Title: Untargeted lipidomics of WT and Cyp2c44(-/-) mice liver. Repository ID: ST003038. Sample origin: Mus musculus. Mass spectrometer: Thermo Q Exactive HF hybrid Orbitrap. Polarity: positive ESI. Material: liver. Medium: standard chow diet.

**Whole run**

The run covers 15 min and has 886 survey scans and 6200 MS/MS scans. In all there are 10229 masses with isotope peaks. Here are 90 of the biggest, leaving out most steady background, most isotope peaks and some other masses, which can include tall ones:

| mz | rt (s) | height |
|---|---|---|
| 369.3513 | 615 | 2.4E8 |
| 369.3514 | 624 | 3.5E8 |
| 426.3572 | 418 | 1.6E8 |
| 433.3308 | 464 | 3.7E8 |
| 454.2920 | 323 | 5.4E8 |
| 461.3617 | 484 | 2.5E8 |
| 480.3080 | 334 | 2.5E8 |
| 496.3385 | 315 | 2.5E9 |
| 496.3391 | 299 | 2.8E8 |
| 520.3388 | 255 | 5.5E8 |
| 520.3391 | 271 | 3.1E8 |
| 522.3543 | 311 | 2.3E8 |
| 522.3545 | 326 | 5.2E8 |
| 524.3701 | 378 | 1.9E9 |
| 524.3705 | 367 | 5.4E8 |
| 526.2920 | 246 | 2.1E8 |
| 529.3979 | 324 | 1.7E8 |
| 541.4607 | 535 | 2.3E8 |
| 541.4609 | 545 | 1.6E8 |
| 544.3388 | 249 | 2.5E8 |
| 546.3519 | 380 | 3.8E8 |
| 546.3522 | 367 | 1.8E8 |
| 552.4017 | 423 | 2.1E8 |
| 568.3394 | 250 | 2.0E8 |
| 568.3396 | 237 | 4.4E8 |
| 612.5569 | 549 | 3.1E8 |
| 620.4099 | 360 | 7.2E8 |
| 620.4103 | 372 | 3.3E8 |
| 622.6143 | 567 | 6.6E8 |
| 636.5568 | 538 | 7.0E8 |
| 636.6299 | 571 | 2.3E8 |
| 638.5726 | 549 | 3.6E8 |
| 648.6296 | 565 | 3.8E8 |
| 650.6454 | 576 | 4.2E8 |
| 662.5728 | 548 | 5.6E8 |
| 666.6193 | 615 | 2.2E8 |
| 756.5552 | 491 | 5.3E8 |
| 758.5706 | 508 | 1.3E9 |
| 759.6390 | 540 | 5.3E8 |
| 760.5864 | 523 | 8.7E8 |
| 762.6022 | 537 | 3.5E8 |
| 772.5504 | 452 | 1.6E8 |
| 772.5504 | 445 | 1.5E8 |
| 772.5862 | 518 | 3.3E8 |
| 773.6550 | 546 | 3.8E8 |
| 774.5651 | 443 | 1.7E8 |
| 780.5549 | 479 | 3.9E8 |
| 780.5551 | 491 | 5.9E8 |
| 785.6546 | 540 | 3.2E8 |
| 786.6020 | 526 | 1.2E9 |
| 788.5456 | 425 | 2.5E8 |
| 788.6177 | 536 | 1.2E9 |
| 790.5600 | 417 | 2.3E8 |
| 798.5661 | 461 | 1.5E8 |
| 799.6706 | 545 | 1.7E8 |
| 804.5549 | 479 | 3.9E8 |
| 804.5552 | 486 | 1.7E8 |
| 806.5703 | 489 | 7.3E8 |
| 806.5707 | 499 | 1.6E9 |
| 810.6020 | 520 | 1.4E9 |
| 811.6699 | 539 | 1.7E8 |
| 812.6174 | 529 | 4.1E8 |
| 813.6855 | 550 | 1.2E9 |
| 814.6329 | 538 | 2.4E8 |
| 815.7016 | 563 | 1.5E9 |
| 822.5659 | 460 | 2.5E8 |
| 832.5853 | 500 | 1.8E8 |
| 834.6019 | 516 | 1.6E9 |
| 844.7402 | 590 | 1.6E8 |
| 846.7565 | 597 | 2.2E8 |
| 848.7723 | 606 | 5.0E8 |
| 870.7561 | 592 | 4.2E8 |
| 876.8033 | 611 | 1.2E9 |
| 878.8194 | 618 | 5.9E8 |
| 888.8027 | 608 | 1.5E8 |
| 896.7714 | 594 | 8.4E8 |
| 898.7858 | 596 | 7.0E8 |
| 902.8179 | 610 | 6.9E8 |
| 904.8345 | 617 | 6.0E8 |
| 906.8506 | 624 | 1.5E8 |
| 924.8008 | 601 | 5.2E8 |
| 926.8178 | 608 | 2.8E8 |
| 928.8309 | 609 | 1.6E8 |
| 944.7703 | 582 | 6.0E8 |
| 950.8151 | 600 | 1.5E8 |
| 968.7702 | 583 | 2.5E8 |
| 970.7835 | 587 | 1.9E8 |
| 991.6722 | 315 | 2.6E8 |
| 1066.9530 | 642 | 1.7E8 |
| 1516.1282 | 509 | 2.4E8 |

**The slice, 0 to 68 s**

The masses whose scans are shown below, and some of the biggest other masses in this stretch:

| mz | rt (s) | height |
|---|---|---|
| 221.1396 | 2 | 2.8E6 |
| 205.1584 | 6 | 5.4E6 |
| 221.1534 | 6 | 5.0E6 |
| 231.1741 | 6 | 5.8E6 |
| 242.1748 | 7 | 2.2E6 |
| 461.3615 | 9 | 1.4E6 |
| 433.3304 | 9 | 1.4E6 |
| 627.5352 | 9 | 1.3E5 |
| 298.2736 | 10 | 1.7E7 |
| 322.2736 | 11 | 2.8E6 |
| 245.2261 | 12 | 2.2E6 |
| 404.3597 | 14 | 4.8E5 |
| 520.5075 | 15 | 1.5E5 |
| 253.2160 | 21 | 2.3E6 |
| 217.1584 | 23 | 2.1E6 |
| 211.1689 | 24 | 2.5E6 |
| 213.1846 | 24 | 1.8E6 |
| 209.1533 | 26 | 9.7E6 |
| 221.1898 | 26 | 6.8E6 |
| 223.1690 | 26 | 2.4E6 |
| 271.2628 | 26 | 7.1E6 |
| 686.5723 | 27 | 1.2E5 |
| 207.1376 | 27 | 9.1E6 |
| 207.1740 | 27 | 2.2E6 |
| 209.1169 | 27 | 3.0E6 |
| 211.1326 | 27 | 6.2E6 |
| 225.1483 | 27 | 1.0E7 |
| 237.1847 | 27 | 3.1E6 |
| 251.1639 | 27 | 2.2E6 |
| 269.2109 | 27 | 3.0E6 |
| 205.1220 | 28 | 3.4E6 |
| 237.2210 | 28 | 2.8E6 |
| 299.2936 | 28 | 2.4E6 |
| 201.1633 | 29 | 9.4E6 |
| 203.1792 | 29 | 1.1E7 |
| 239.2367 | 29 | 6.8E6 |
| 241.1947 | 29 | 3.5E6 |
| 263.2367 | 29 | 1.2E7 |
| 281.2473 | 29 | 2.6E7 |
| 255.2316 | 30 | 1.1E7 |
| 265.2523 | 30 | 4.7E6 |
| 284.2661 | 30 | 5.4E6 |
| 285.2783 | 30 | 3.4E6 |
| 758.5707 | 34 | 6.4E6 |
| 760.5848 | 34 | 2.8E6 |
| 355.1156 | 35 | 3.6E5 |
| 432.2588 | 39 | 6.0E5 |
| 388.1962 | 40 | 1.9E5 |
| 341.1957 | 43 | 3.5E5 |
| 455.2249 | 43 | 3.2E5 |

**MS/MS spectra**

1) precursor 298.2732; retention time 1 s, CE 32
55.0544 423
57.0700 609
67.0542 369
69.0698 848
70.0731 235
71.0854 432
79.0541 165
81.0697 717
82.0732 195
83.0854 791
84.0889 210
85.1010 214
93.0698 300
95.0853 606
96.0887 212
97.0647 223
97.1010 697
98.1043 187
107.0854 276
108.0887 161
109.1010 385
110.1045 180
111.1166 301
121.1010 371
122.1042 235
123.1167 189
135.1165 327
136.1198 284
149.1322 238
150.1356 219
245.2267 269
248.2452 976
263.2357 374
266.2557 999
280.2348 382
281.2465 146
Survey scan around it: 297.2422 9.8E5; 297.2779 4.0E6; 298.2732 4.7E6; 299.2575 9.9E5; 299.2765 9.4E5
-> Precursor loses NH3 to 281.2465, H2O + NH3 to 263.2357. Fragments with one fitting formula: 111.1166 C8H15+, 109.1010 C8H13+, 97.1010 C7H13+, 95.0853 C7H11+, 93.0698 C7H9+, 85.1010 C6H13+, 83.0854 C6H11+, 81.0697 C6H9+, 79.0541 C6H7+, 71.0854 C5H11+, 69.0698 C5H9+, 67.0542 C5H7+, 57.0700 C4H9+, 55.0544 C4H7+.

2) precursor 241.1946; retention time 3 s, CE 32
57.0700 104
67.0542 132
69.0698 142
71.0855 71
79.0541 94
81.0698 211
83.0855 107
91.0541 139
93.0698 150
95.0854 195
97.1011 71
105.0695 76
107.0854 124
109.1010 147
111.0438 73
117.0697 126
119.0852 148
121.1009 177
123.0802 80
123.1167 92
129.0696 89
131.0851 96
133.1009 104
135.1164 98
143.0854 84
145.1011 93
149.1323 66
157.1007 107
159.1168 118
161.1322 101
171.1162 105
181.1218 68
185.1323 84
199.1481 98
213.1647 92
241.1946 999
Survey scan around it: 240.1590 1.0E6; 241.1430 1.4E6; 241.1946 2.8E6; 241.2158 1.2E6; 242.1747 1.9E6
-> Ion formula probably C18H25+. Confidence 0.80. The spectrum may be mixed.
Assigned peaks:
  241.1946 C18H25+ precursor
  213.1647 C16H21+ (loss of C2H4)
  199.1481 C15H19+ (loss of C3H6)
  185.1323 C14H17+ (loss of C4H8)
  171.1162 C13H15+ (loss of C5H10)
  161.1322 C12H17+ (loss of C6H8)
  159.1168 C12H15+ (loss of C6H10)
  157.1007 C12H13+ (loss of C6H12)
  149.1323 C11H17+ (loss of C7H8)
  145.1011 C11H13+ (loss of C7H12)
  143.0854 C11H11+ (loss of C7H14)
  135.1164 C10H15+
  133.1009 C10H13+
  131.0851 C10H11+
  129.0696 C10H9+
  119.0852 C9H11+
  117.0697 C9H9+
  109.1010 C8H13+
  107.0854 C8H11+
  105.0695 C8H9+
  97.1011 C7H13+
  95.0854 C7H11+
  93.0698 C7H9+
  91.0541 C7H7+
  83.0855 C6H11+
  81.0698 C6H9+
  79.0541 C6H7+
  71.0855 C5H11+
  69.0698 C5H9+
  67.0542 C5H7+
  57.0700 C4H9+

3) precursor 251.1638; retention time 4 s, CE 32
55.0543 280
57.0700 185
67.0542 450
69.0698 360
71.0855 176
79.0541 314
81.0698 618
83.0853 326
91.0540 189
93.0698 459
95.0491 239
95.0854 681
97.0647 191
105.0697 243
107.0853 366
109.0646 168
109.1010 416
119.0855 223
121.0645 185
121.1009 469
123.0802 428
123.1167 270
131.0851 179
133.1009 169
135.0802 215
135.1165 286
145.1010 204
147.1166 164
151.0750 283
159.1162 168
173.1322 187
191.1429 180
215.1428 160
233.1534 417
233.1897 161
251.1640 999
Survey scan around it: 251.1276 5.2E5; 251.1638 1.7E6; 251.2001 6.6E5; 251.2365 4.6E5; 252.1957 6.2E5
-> Composition C15H23O3+; not identified further. Confidence 1.00.
Assigned peaks:
  251.1640 C15H23O3+ precursor
  233.1534 C15H21O2+ (loss of H2O)
  215.1428 C15H19O+ (loss of 2 H2O)
  191.1429 C13H19O+ (loss of C2H4O2)
  173.1322 C13H17+ (loss of C2H6O3)
  159.1162 C12H15+ (loss of C3H8O3)
  151.0750 C9H11O2+
  147.1166 C11H15+
  145.1010 C11H13+
  135.1165 C10H15+
  135.0802 C9H11O+
  133.1009 C10H13+
  131.0851 C10H11+
  121.0645 C8H9O+
  119.0855 C9H11+
  109.1010 C8H13+
  109.0646 C7H9O+
  107.0853 C8H11+
  105.0697 C8H9+
  97.0647 C6H9O+
  95.0854 C7H11+
  95.0491 C6H7O+
  93.0698 C7H9+
  91.0540 C7H7+
  83.0853 C6H11+
  81.0698 C6H9+
  79.0541 C6H7+
  71.0855 C5H11+
  69.0698 C5H9+
  67.0542 C5H7+
  57.0700 C4H9+
  55.0543 C4H7+

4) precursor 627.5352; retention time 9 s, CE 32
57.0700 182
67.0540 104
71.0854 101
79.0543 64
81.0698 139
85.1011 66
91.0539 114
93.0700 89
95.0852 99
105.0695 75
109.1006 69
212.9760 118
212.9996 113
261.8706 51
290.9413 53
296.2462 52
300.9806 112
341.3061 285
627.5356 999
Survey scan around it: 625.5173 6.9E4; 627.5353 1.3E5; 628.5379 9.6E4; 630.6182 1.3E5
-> Ion formula probably C41H71O4+. This ion alone may not settle the call. Confidence 0.68.
Assigned peaks:
  627.5356 C41H71O4+ precursor
  341.3061 C21H41O3+
  109.1006 C8H13+
  105.0695 C8H9+
  95.0852 C7H11+
  93.0700 C7H9+
  91.0539 C7H7+
  85.1011 C6H13+
  81.0698 C6H9+
  79.0543 C6H7+
  71.0854 C5H11+
  67.0540 C5H7+
  57.0700 C4H9+

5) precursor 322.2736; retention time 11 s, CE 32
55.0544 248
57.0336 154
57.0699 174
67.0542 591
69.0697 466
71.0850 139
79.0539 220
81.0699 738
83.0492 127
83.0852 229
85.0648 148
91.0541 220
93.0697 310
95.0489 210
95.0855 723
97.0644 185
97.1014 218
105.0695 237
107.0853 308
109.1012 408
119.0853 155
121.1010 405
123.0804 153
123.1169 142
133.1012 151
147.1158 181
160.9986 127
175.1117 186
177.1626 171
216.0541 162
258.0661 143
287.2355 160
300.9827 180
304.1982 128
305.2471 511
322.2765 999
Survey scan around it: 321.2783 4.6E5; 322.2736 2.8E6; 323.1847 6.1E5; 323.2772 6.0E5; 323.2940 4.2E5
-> Precursor loses NH3 to 305.2471, H2O + NH3 to 287.2355. Fragments with one fitting formula: 133.1012 C10H13+, 119.0853 C9H11+, 109.1012 C8H13+, 107.0853 C8H11+, 105.0695 C8H9+, 97.1014 C7H13+, 95.0855 C7H11+, 93.0697 C7H9+, 91.0541 C7H7+, 83.0852 C6H11+, 81.0699 C6H9+, 79.0539 C6H7+, 71.0850 C5H11+, 69.0697 C5H9+, 67.0542 C5H7+, 57.0699 C4H9+, 57.0336 C3H5O+, 55.0544 C4H7+. Possible markers: 91.0541 (benzyl or tropylium).

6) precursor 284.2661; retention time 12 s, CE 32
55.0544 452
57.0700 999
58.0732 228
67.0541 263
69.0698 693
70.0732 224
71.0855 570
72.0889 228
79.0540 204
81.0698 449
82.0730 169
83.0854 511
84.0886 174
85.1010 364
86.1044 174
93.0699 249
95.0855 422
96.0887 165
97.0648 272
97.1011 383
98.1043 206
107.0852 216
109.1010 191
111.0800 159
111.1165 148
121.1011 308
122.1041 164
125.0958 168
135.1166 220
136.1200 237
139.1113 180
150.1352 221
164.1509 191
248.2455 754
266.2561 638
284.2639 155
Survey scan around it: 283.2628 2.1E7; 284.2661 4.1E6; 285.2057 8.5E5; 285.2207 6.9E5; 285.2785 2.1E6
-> Composition C18H35O2+; not identified further. The selected precursor is its M+1 isotope peak. Confidence 0.94.

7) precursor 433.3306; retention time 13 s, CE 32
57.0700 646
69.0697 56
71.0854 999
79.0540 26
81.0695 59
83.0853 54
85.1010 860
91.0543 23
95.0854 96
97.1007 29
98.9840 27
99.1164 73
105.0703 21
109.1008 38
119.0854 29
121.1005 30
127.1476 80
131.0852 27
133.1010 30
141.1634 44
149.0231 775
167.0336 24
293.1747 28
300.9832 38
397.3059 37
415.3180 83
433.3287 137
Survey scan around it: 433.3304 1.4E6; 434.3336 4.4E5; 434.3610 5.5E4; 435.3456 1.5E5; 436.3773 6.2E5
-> Likely formula C27H44O4 ([M+H]+, ion C27H45O4+). Confidence 0.89. Class: Benzene and substituted derivatives.
Assigned peaks:
  433.3287 C27H45O4+ precursor
  415.3180 C27H43O3+ (loss of H2O)
  149.0231 C8H5O3+
  141.1634 C10H21+
  127.1476 C9H19+
  99.1164 C7H15+
  95.0854 C7H11+
  85.1010 C6H13+
  83.0853 C6H11+
  81.0695 C6H9+
  71.0854 C5H11+
  69.0697 C5H9+
  57.0700 C4H9+
Structure candidates for C27H44O4 [M+H]+, most likely first:
  0.14 CC(C)CCCCCCCOC(=O)c1ccccc1C(=O)OCCCCCCC(C)C
  0.09 2-O-decyl 1-O-nonyl benzene-1,2-dicarboxylate, CCCCCCCCCCOC(=O)c1ccccc1C(=O)OCCCCCCCCC
  0.77 none of these

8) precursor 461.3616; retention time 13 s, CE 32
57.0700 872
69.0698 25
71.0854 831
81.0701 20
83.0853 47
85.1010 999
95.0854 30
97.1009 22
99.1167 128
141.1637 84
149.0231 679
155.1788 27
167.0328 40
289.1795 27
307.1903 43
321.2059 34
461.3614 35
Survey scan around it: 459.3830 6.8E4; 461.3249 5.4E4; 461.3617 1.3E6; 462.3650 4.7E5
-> Tentatively CC(C)CCCCCCCCOC(=O)c1ccccc1C(=O)OCCCCCCCC(C)C or a related isomer (C29H48O4, [M+H]+). Confidence 0.51. Class: Benzene and substituted derivatives.
Assigned peaks:
  461.3614 C29H49O4+ precursor
  307.1903 C18H27O4+
  167.0328 C8H7O4+
  149.0231 C8H5O3+
  141.1637 C10H21+
  99.1167 C7H15+
  85.1010 C6H13+
  83.0853 C6H11+
  71.0854 C5H11+
  57.0700 C4H9+
Structure candidates for C29H48O4 [M+H]+, most likely first:
  0.08 CC(C)CCCCCCCCOC(=O)c1ccccc1C(=O)OCCCCCCCC(C)C
  0.08 1-O-decyl 2-O-undecyl benzene-1,2-dicarboxylate, CCCCCCCCCCCOC(=O)c1ccccc1C(=O)OCCCCCCCCCC
  0.05 CC(C)CCCCCCCCCCOC(=O)c1ccccc1C(=O)OCCCCCC(C)C
  0.04 1-O-decyl 2-O-(9-methyldecyl) benzene-1,2-dicarboxylate, CCCCCCCCCCOC(=O)c1ccccc1C(=O)OCCCCCCCCC(C)C
  0.03 2-O-(8-methylnonyl) 1-O-undecyl benzene-1,2-dicarboxylate, CCCCCCCCCCCOC(=O)c1ccccc1C(=O)OCCCCCCCC(C)C
  0.72 none of these

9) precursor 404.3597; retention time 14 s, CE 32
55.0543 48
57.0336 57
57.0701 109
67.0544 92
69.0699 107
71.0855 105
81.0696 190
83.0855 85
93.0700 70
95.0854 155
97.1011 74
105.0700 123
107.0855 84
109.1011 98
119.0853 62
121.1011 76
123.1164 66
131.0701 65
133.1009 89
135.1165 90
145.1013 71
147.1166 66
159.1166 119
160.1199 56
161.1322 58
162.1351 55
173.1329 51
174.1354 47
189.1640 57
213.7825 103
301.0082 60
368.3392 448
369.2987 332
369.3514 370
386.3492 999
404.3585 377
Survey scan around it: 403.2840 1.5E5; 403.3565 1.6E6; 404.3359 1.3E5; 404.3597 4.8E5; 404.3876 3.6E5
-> Ion formula probably C27H47O2+. The selected precursor is its M+1 isotope peak. The spectrum may be mixed.

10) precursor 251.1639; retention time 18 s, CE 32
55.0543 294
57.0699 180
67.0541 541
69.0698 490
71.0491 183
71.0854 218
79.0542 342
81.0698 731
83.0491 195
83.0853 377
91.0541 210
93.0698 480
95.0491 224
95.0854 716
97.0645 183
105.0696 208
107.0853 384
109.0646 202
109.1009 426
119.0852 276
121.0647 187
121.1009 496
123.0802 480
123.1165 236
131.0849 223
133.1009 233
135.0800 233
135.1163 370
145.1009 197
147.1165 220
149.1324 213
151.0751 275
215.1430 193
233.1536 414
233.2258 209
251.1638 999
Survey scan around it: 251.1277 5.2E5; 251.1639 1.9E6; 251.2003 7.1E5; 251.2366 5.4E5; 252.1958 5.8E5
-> Composition C15H23O3+; not identified further. This scan alone may not settle the call. Confidence 0.98.
Assigned peaks:
  251.1638 C15H23O3+ precursor
  233.1536 C15H21O2+ (loss of H2O)
  215.1430 C15H19O+ (loss of 2 H2O)
  151.0751 C9H11O2+
  149.1324 C11H17+
  147.1165 C11H15+
  145.1009 C11H13+
  135.1163 C10H15+
  135.0800 C9H11O+
  133.1009 C10H13+
  131.0849 C10H11+
  121.0647 C8H9O+
  119.0852 C9H11+
  109.1009 C8H13+
  109.0646 C7H9O+
  107.0853 C8H11+
  105.0696 C8H9+
  97.0645 C6H9O+
  95.0854 C7H11+
  95.0491 C6H7O+
  93.0698 C7H9+
  91.0541 C7H7+
  83.0853 C6H11+
  83.0491 C5H7O+
  81.0698 C6H9+
  79.0542 C6H7+
  71.0854 C5H11+
  71.0491 C4H7O+
  69.0698 C5H9+
  67.0541 C5H7+
  57.0699 C4H9+
  55.0543 C4H7+

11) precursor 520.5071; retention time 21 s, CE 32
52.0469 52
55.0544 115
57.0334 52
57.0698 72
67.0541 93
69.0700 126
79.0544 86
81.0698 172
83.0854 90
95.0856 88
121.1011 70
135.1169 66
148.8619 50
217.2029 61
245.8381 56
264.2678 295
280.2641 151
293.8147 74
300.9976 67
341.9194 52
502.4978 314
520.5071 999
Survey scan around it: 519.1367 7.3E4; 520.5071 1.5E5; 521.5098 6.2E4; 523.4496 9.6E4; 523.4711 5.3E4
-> Fragments are those of a ceramide. Mass fits Cer 18:1;O2/16:0, C34H67NO3, as [M+H-H2O]+.
Assigned peaks:
  520.5071 C34H66NO2+ precursor
  502.4978 C34H64NO+ (loss of H2O)
  280.2641 C18H34NO+
  264.2678 C18H34N+
  135.1169 C10H15+
  95.0856 C7H11+
  83.0854 C6H11+
  81.0698 C6H9+
  79.0544 C6H7+
  69.0700 C5H9+
  67.0541 C5H7+
  57.0698 C4H9+
  57.0334 C3H5O+
  55.0544 C4H7+

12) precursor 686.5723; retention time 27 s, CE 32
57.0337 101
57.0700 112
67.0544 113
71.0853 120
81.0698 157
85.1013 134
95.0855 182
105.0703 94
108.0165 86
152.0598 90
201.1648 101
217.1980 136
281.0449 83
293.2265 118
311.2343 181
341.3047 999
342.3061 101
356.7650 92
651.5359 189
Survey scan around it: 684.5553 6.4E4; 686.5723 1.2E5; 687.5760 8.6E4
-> Ion formula probably C43H76NO5+.
Assigned peaks:
  651.5359 C43H71O4+ (loss of H2O + NH3)
  341.3047 C21H41O3+
  293.2265 C22H29+
  201.1648 C15H21+
  105.0703 C8H9+
  95.0855 C7H11+
  85.1013 C6H13+
  81.0698 C6H9+
  71.0853 C5H11+
  67.0544 C5H7+
  57.0700 C4H9+
  57.0337 C3H5O+

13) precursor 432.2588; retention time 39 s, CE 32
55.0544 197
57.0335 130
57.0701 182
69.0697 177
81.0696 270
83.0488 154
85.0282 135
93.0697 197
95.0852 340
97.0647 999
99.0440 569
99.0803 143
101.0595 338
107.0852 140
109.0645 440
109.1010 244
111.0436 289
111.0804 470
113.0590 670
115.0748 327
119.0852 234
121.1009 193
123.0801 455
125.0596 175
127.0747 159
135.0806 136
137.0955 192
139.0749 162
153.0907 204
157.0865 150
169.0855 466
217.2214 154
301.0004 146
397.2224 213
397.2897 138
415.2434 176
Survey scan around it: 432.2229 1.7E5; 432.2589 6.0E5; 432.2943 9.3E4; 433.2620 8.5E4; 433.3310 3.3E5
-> Likely formula C21H34O8 ([M+NH4]+, ion C21H38NO8+). Confidence 0.78.
Assigned peaks:
  397.2224 C21H33O7+ (loss of H2O + NH3)
  169.0855 C9H13O3+
  157.0865 C8H13O3+
  153.0907 C9H13O2+
  139.0749 C8H11O2+
  137.0955 C9H13O+
  135.0806 C9H11O+
  127.0747 C7H11O2+
  125.0596 C7H9O2+
  119.0852 C9H11+
  115.0748 C6H11O2+
  113.0590 C6H9O2+
  111.0804 C7H11O+
  111.0436 C6H7O2+
  109.1010 C8H13+
  109.0645 C7H9O+
  107.0852 C8H11+
  101.0595 C5H9O2+
  99.0803 C6H11O+
  99.0440 C5H7O2+
  97.0647 C6H9O+
  95.0852 C7H11+
  93.0697 C7H9+
  85.0282 C4H5O2+
  83.0488 C5H7O+
  81.0696 C6H9+
  69.0697 C5H9+
  57.0701 C4H9+
  57.0335 C3H5O+
  55.0544 C4H7+

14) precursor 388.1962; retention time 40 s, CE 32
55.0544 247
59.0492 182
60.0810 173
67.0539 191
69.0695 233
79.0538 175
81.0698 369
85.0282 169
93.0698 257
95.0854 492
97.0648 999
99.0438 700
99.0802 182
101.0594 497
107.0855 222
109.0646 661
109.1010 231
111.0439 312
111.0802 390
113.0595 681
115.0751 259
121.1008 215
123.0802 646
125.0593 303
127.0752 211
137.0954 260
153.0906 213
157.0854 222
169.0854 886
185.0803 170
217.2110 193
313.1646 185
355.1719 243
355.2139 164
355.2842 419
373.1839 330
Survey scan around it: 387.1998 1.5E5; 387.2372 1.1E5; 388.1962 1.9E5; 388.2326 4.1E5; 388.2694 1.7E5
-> Ion formula probably C18H30NO8+. Confidence 0.65. The spectrum may be mixed.
Assigned peaks:
  313.1646 C16H25O6+ (loss of C2H5NO2)
  185.0803 C9H13O4+
  169.0854 C9H13O3+
  157.0854 C8H13O3+
  153.0906 C9H13O2+
  137.0954 C9H13O+
  127.0752 C7H11O2+
  125.0593 C7H9O2+
  115.0751 C6H11O2+
  113.0595 C6H9O2+
  111.0802 C7H11O+
  111.0439 C6H7O2+
  109.1010 C8H13+
  109.0646 C7H9O+
  107.0855 C8H11+
  101.0594 C5H9O2+
  99.0802 C6H11O+
  99.0438 C5H7O2+
  97.0648 C6H9O+
  95.0854 C7H11+
  93.0698 C7H9+
  85.0282 C4H5O2+
  81.0698 C6H9+
  79.0538 C6H7+
  69.0695 C5H9+
  67.0539 C5H7+
  59.0492 C3H7O+
  55.0544 C4H7+

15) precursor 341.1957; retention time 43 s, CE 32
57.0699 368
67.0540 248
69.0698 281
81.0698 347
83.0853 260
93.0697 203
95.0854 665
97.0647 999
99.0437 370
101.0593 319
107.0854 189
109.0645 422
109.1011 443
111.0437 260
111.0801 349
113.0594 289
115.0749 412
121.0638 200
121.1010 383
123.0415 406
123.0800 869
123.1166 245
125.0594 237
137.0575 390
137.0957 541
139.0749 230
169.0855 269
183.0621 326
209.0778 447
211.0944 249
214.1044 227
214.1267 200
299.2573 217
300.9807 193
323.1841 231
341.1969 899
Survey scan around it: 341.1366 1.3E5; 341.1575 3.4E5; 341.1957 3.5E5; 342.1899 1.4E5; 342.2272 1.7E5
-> Ion formula probably C18H29O6+. This scan alone may not settle the call. Confidence 0.78. The spectrum may be mixed.
Assigned peaks:
  341.1969 C18H29O6+ precursor
  323.1841 C18H27O5+ (loss of H2O)
  169.0855 C9H13O3+
  139.0749 C8H11O2+
  137.0957 C9H13O+
  125.0594 C7H9O2+
  121.0638 C8H9O+
  115.0749 C6H11O2+
  113.0594 C6H9O2+
  111.0801 C7H11O+
  111.0437 C6H7O2+
  109.1011 C8H13+
  109.0645 C7H9O+
  107.0854 C8H11+
  101.0593 C5H9O2+
  99.0437 C5H7O2+
  97.0647 C6H9O+
  95.0854 C7H11+
  93.0697 C7H9+
  83.0853 C6H11+
  81.0698 C6H9+
  69.0698 C5H9+
  67.0540 C5H7+
  57.0699 C4H9+

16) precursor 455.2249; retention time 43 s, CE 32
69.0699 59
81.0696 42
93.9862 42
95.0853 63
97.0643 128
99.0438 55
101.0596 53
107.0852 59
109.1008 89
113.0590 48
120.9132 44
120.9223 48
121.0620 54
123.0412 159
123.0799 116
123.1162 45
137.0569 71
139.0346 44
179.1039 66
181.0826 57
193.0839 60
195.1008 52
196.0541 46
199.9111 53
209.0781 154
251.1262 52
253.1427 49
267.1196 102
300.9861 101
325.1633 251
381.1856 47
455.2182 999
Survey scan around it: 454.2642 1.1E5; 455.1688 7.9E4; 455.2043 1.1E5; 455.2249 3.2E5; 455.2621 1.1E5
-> Candidate ion formulas, none certain: C21H36NaO9+ 0.17. Fragments with one fitting formula: 109.1008 C8H13+, 107.0852 C8H11+, 95.0853 C7H11+, 81.0696 C6H9+, 69.0699 C5H9+. The spectrum may be mixed.

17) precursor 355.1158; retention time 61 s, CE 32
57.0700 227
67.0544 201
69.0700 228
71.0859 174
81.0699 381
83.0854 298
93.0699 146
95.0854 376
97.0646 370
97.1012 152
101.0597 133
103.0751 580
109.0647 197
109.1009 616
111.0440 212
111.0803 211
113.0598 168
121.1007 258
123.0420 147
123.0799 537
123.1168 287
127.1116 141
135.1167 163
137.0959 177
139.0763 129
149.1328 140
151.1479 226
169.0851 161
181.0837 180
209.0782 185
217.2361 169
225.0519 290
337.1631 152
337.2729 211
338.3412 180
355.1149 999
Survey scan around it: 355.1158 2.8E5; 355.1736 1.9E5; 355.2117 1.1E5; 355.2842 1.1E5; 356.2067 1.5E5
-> Likely formula C15H24O7 ([M+K]+, ion C15H24KO7+). This ion alone may not settle the call. Confidence 0.84. The spectrum may be mixed.
Assigned peaks:
  355.1149 C15H24KO7+ precursor
  225.0519 C9H14KO4+
  169.0851 C9H13O3+
  151.1479 C11H19+
  149.1328 C11H17+
  137.0959 C9H13O+
  135.1167 C10H15+
  127.1116 C8H15O+
  113.0598 C6H9O2+
  111.0803 C7H11O+
  111.0440 C6H7O2+
  109.1009 C8H13+
  109.0647 C7H9O+
  103.0751 C5H11O2+
  101.0597 C5H9O2+
  97.1012 C7H13+
  97.0646 C6H9O+
  95.0854 C7H11+
  93.0699 C7H9+
  83.0854 C6H11+
  81.0699 C6H9+
  71.0859 C5H11+
  69.0700 C5H9+
  67.0544 C5H7+
  57.0700 C4H9+

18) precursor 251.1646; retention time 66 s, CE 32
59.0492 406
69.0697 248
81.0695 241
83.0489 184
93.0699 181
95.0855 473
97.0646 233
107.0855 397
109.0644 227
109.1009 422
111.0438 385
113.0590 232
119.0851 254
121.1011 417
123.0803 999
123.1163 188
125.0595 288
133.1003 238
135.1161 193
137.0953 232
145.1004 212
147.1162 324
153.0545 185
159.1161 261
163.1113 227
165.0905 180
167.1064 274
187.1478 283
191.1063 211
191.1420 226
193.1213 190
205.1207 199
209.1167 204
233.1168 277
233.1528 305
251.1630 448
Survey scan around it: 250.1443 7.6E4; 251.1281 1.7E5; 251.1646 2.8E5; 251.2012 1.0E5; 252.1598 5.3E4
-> Likely formula C15H22O3 ([M+H]+, ion C15H23O3+). Confidence 0.83. The spectrum may be mixed.
Assigned peaks:
  251.1630 C15H23O3+ precursor
  233.1528 C15H21O2+ (loss of H2O)
  209.1167 C12H17O3+ (loss of C3H6)
  205.1207 C13H17O2+ (loss of C2H6O)
  193.1213 C12H17O2+ (loss of C3H6O)
  191.1420 C13H19O+ (loss of C2H4O2)
  191.1063 C12H15O2+ (loss of C3H8O)
  187.1478 C14H19+ (loss of CH2O2 + H2O)
  167.1064 C10H15O2+ (loss of C5H8O)
  165.0905 C10H13O2+ (loss of C5H10O)
  163.1113 C11H15O+ (loss of C4H8O2)
  159.1161 C12H15+ (loss of C3H8O3)
  153.0545 C8H9O3+ (loss of C7H14)
  147.1162 C11H15+
  145.1004 C11H13+
  137.0953 C9H13O+
  135.1161 C10H15+
  133.1003 C10H13+
  125.0595 C7H9O2+
  119.0851 C9H11+
  113.0590 C6H9O2+
  111.0438 C6H7O2+
  109.1009 C8H13+
  109.0644 C7H9O+
  107.0855 C8H11+
  97.0646 C6H9O+
  95.0855 C7H11+
  93.0699 C7H9+
  83.0489 C5H7O+
  81.0695 C6H9+
  69.0697 C5H9+
  59.0492 C3H7O+

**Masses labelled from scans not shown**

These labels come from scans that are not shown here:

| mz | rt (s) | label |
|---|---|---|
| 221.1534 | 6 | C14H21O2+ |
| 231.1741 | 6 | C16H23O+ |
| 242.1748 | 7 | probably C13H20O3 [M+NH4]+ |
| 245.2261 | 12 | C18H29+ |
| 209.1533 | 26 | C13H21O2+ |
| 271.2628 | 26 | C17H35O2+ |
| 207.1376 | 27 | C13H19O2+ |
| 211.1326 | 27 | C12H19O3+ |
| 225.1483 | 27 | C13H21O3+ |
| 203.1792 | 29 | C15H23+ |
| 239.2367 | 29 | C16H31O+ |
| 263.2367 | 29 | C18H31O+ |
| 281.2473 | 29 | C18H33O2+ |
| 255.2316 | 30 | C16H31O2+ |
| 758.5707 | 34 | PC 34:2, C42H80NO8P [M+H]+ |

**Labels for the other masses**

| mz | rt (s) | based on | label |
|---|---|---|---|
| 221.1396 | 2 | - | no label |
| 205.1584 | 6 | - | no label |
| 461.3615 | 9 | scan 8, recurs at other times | tentatively CC(C)CCCCCCCCOC(=O)c1ccccc1C(=O)OCCCCCCCC(C)C or an isomer, C29H48O4 [M+H]+, usually a lab contaminant (perhaps background, or a peak's tail) |
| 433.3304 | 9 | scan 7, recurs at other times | probably C27H44O4 [M+H]+ (perhaps background, or a peak's tail) |
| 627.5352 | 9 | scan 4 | tentatively C41H71O4+ |
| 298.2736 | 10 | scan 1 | no label |
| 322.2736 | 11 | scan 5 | no label |
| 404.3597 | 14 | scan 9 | perhaps an isotope peak of C27H47O2+ |
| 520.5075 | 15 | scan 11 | Cer 18:1;O2/16:0, C34H67NO3 [M+H-H2O]+ |
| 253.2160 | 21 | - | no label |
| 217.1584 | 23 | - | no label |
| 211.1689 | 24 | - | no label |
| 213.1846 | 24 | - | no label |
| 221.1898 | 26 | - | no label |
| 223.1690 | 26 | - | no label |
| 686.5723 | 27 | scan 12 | tentatively C43H76NO5+ |
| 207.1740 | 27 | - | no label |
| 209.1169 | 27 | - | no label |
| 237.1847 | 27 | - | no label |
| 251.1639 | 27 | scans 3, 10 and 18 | probably C15H22O3 [M+H]+ (the spectrum may be mixed) |
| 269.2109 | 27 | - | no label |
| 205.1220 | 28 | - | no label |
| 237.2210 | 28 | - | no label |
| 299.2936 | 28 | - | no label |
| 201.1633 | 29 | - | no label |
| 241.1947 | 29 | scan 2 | tentatively C18H25+ (the spectrum may be mixed) |
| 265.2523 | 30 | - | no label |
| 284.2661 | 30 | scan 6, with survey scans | probably an isotope peak of 283.2628 |
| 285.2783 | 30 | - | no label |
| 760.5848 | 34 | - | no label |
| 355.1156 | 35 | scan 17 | probably C15H24O7 [M+K]+ (the spectrum may be mixed) |
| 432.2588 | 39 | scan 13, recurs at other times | probably C21H34O8 [M+NH4]+ (perhaps background, or a peak's tail) |
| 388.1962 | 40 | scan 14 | tentatively C18H30NO8+ (the spectrum may be mixed) |
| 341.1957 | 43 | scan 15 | tentatively C18H29O6+ (the spectrum may be mixed) |
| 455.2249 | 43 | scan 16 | no label |